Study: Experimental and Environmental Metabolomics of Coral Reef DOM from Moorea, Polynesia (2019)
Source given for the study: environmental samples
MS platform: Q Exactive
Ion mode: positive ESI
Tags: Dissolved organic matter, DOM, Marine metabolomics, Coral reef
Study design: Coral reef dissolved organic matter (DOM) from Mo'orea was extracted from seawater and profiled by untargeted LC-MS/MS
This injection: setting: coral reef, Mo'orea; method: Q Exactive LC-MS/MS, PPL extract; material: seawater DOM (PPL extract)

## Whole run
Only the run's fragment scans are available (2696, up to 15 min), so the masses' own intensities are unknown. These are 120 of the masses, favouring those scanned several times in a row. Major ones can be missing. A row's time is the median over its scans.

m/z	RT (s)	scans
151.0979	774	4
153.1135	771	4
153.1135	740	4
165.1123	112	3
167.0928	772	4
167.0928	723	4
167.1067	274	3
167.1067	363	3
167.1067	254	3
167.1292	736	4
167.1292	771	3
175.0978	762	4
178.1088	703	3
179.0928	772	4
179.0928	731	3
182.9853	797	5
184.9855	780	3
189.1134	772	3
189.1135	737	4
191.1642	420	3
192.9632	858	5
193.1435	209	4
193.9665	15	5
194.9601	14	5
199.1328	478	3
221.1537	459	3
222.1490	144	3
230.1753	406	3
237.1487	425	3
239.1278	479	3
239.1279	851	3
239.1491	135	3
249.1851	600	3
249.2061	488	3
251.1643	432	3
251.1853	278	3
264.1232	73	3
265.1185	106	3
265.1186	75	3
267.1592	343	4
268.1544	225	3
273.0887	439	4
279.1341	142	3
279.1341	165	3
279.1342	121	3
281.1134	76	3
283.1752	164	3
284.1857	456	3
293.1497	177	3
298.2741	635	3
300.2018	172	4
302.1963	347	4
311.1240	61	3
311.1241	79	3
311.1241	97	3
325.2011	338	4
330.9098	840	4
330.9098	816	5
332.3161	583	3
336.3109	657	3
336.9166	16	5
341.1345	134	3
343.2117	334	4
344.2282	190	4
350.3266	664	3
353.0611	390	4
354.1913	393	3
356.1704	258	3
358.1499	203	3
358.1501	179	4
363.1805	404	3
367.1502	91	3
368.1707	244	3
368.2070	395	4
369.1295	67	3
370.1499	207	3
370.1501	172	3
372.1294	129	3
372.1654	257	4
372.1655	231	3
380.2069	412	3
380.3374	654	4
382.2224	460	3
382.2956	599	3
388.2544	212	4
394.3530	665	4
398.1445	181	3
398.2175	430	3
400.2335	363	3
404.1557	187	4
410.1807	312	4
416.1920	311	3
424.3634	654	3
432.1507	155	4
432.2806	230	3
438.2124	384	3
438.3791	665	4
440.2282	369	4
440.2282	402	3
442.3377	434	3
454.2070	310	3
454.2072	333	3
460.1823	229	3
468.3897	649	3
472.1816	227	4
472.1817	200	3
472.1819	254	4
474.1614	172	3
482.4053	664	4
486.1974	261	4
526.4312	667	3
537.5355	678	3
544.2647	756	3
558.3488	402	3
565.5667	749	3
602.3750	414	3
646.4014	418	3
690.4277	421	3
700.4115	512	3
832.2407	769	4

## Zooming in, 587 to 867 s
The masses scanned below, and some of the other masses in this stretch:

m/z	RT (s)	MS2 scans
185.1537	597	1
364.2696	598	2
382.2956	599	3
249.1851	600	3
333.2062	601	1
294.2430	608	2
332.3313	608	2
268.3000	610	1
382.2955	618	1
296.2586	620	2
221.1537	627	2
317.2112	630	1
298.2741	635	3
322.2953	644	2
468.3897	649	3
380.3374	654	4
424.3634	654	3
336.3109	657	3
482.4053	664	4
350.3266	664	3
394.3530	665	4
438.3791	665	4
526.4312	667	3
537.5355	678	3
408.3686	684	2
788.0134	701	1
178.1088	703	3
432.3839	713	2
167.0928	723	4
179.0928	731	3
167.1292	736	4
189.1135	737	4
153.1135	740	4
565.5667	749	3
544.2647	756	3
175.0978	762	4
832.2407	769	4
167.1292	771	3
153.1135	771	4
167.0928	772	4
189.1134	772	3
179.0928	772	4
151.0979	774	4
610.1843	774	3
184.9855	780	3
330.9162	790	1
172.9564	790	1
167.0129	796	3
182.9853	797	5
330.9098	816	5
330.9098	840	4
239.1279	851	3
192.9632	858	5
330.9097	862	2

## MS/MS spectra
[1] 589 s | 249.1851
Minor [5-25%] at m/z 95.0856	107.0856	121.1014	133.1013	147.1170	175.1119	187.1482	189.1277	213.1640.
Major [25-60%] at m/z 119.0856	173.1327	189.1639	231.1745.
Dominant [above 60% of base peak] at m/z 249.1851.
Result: Assigned ions: 231.1745 C16H23O+, 173.1327 C13H17+, 119.0856 C9H11+. Ion formula C16H25O2+; adduct and structure open.

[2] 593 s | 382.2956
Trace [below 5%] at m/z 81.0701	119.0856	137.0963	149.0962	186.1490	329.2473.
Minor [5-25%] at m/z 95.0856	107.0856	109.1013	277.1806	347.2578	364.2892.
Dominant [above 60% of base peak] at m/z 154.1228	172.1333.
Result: Fragments: 172.1333 C9H18NO2+, 154.1228 C9H16NO+, 109.1013 C8H13+, 95.0856 C7H11+. Ion formula C22H40NO4+; adduct and structure open.

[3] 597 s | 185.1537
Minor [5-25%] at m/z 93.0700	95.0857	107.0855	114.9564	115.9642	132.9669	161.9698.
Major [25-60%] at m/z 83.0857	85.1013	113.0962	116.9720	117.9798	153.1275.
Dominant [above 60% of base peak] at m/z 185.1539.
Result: Precursor loses CH4O to 153.1275. Fragments: 153.1275 C10H17O+, 85.1013 C6H13+, 83.0857 C6H11+. Ion formula C11H21O2+; adduct and structure open.
Candidates for C11H20O2 [M+H]+, with the chance of each: 7% Methyl citronellate, COC(=O)CC(C)CCC=C(C)C | 93% none of these

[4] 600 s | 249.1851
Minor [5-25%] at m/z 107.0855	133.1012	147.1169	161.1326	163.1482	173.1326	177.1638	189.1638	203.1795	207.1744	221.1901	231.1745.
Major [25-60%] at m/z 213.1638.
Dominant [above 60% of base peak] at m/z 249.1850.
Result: Fragments: 231.1745 C16H23O+, 213.1638 C16H21+. Ion formula C16H25O2+; adduct and structure open.

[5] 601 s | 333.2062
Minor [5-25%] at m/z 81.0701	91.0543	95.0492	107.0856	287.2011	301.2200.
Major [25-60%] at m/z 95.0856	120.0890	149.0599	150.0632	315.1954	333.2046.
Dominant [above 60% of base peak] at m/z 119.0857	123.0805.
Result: Assigned product ions: 315.1954 C20H27O3+, 149.0599 C9H9O2+, 123.0805 C8H11O+, 119.0857 C9H11+, 95.0856 C7H11+, 81.0701 C6H9+. C20H29O4+; most likely C20H28O4 as [M+H]+. No structure assigned.
Candidates for C20H28O4 [M+H]+, with the chance of each: 7% CC1CC(O)C2(C)C(C(=O)O)=CCCC2C1(C)CCc1ccoc1 | 7% CC1CCC2(CO)C(C(=O)O)=CCCC2C1(C)CCc1ccoc1 | 3% CC1CCC2(C)C(C(=O)O)=CC(O)CC2C1(C)CCc1ccoc1 | 83% none of these

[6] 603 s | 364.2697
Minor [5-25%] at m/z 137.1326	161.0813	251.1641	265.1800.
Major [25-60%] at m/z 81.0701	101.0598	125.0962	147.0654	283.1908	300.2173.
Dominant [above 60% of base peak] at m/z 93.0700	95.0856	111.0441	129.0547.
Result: Assigned ions: 283.1908 C16H27O4+, 129.0547 C6H9O3+, 125.0962 C8H13O+, 111.0441 C6H7O2+, 95.0856 C7H11+, 93.0700 C7H9+. Ion formula C18H38NO6+; adduct and structure open. Class: Fatty Acyls.

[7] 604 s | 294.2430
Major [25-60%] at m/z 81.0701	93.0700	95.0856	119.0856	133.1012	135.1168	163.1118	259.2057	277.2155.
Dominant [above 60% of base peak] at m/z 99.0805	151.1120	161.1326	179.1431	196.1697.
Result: Assigned product ions: 151.1120 C10H15O+, 99.0805 C6H11O+. Ion formula C18H32NO2+; adduct and structure open.

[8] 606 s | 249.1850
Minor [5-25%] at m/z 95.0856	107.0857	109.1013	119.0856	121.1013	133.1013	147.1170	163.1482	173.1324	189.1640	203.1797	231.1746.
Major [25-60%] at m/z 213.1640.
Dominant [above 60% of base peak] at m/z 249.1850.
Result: Assigned product ions: 231.1746 C16H23O+, 213.1640 C16H21+, 189.1640 C14H21+. Ion formula C16H25O2+; adduct and structure open.

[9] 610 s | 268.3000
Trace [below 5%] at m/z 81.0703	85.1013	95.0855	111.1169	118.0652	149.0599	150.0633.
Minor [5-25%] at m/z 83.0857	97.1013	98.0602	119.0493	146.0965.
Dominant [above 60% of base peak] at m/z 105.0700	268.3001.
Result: Fragment formulas: 97.1013 C7H13+, 83.0857 C6H11+. Ion formula C18H38N+; adduct and structure open.

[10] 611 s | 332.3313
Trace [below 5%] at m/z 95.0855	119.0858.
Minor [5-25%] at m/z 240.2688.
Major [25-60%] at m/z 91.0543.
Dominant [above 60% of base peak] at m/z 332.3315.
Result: Assigned ions: 240.2688 C16H34N+, 91.0543 C7H7+. Benzyl-dimethyl-tetradecylammonium, CCCCCCCCCCCCCC[N+](C)(C)Cc1ccccc1 or a close isomer (C23H42N, [M]+). Class: Benzene and substituted derivatives.

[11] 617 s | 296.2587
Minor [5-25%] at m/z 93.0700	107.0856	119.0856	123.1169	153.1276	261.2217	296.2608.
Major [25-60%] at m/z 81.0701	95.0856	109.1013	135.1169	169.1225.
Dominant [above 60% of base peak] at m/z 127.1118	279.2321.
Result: Fragment formulas: 279.2321 C18H31O2+, 169.1225 C10H17O2+, 127.1118 C8H15O+. Ion formula C18H34NO2+; adduct and structure open.

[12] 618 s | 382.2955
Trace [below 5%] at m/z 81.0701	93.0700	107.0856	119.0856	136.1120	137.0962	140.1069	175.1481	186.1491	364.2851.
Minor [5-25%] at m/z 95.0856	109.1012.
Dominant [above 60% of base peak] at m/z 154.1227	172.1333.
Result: Assigned ions: 172.1333 C9H18NO2+, 154.1227 C9H16NO+. Ion formula C22H40NO4+; adduct and structure open.

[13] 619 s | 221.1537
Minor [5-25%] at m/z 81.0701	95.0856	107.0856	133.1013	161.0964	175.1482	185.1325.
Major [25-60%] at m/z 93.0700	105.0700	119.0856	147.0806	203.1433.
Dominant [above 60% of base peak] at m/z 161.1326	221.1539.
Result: Peaks explained: 203.1433 C14H19O+, 161.1326 C12H17+, 147.0806 C10H11O+. Ion formula C14H21O2+; adduct and structure open.

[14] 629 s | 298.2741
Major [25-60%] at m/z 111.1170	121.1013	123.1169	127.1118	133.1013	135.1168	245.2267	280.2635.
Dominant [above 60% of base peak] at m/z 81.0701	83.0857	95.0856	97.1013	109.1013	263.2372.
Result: Assigned product ions: 97.1013 C7H13+, 95.0856 C7H11+. Ion formula C18H36NO2+; adduct and structure open. Class: Fatty Acyls.

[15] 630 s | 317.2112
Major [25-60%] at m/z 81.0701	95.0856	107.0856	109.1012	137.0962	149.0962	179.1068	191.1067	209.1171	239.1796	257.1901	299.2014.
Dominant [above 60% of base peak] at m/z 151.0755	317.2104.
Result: Assigned ions: 299.2014 C20H27O2+, 257.1901 C18H25O+, 239.1796 C18H23+, 209.1171 C12H17O3+, 151.0755 C9H11O2+, 137.0962 C9H13O+. Ion formula C20H29O3+; adduct and structure open.

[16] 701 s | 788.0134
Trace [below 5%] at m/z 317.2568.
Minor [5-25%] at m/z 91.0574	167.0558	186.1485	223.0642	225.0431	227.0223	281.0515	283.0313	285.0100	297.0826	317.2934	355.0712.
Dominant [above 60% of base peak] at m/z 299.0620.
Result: Likely siloxane background ion.

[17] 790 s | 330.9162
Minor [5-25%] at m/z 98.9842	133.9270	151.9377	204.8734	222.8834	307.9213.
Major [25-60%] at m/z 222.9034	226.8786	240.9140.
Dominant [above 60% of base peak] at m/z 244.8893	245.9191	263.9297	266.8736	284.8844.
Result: Likely inorganic or metal-containing ion.

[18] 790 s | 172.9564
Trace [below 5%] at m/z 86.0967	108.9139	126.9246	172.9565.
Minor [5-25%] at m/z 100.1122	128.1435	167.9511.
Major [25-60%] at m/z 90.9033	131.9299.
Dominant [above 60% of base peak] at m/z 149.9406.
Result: Likely inorganic or metal-containing ion.

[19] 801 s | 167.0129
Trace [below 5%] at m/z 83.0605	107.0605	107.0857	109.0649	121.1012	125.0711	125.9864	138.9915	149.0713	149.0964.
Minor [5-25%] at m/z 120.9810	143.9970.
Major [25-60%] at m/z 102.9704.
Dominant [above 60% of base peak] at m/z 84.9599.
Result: Likely inorganic or metal-containing ion.

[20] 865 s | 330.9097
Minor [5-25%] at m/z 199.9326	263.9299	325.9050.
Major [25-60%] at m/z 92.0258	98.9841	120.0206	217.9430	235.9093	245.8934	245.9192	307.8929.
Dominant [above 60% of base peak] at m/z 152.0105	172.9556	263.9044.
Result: Likely inorganic or metal-containing ion.

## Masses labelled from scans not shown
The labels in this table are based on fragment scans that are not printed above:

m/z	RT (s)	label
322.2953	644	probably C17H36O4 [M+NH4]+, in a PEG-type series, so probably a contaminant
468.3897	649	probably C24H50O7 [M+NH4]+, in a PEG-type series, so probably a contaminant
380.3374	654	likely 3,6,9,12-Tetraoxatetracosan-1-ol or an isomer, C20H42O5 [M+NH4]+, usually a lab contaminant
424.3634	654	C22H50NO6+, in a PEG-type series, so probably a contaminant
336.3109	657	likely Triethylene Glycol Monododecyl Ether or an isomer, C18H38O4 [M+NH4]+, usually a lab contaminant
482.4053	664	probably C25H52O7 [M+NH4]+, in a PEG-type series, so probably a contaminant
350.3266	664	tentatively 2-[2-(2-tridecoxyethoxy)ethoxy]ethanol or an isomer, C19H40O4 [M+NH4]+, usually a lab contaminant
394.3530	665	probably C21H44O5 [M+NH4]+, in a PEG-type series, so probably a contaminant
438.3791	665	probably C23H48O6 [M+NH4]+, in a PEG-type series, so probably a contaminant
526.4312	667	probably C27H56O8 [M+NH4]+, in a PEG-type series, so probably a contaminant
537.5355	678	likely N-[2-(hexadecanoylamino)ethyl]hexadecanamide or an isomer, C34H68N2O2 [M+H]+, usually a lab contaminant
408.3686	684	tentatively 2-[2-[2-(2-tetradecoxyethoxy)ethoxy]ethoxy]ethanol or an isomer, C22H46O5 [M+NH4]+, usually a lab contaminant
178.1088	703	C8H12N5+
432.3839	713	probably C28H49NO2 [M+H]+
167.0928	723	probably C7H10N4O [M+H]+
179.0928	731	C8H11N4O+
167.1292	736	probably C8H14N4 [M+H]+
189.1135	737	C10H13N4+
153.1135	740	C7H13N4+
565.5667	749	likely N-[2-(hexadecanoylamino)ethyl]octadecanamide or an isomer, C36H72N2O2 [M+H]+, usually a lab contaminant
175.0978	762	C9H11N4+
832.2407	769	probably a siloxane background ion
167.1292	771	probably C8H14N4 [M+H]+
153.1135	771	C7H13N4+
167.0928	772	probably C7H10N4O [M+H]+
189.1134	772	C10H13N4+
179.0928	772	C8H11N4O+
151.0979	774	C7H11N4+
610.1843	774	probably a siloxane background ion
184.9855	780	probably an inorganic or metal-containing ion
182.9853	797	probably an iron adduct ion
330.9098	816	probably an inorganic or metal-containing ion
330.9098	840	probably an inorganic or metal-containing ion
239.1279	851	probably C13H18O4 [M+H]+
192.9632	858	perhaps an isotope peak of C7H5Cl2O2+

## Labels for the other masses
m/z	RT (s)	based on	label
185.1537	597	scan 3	C11H21O2+
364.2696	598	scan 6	C18H38NO6+
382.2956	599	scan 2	C22H40NO4+
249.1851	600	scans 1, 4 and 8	C16H25O2+
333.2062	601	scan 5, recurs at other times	probably C20H28O4 [M+H]+ (perhaps background, or a peak's tail)
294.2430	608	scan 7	C18H32NO2+
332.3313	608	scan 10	Benzyl-dimethyl-tetradecylammonium or an isomer, C23H42N [M]+, usually a lab contaminant
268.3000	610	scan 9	probably C18H38N+
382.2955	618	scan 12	C22H40NO4+
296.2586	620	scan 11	C18H34NO2+
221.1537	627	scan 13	C14H21O2+
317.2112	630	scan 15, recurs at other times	C20H29O3+ (perhaps background, or a peak's tail)
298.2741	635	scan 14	C18H36NO2+
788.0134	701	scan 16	probably a siloxane background ion
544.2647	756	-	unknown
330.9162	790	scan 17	probably an inorganic or metal-containing ion
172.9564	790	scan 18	probably an inorganic or metal-containing ion
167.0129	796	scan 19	probably an inorganic or metal-containing ion
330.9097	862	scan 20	probably an inorganic or metal-containing ion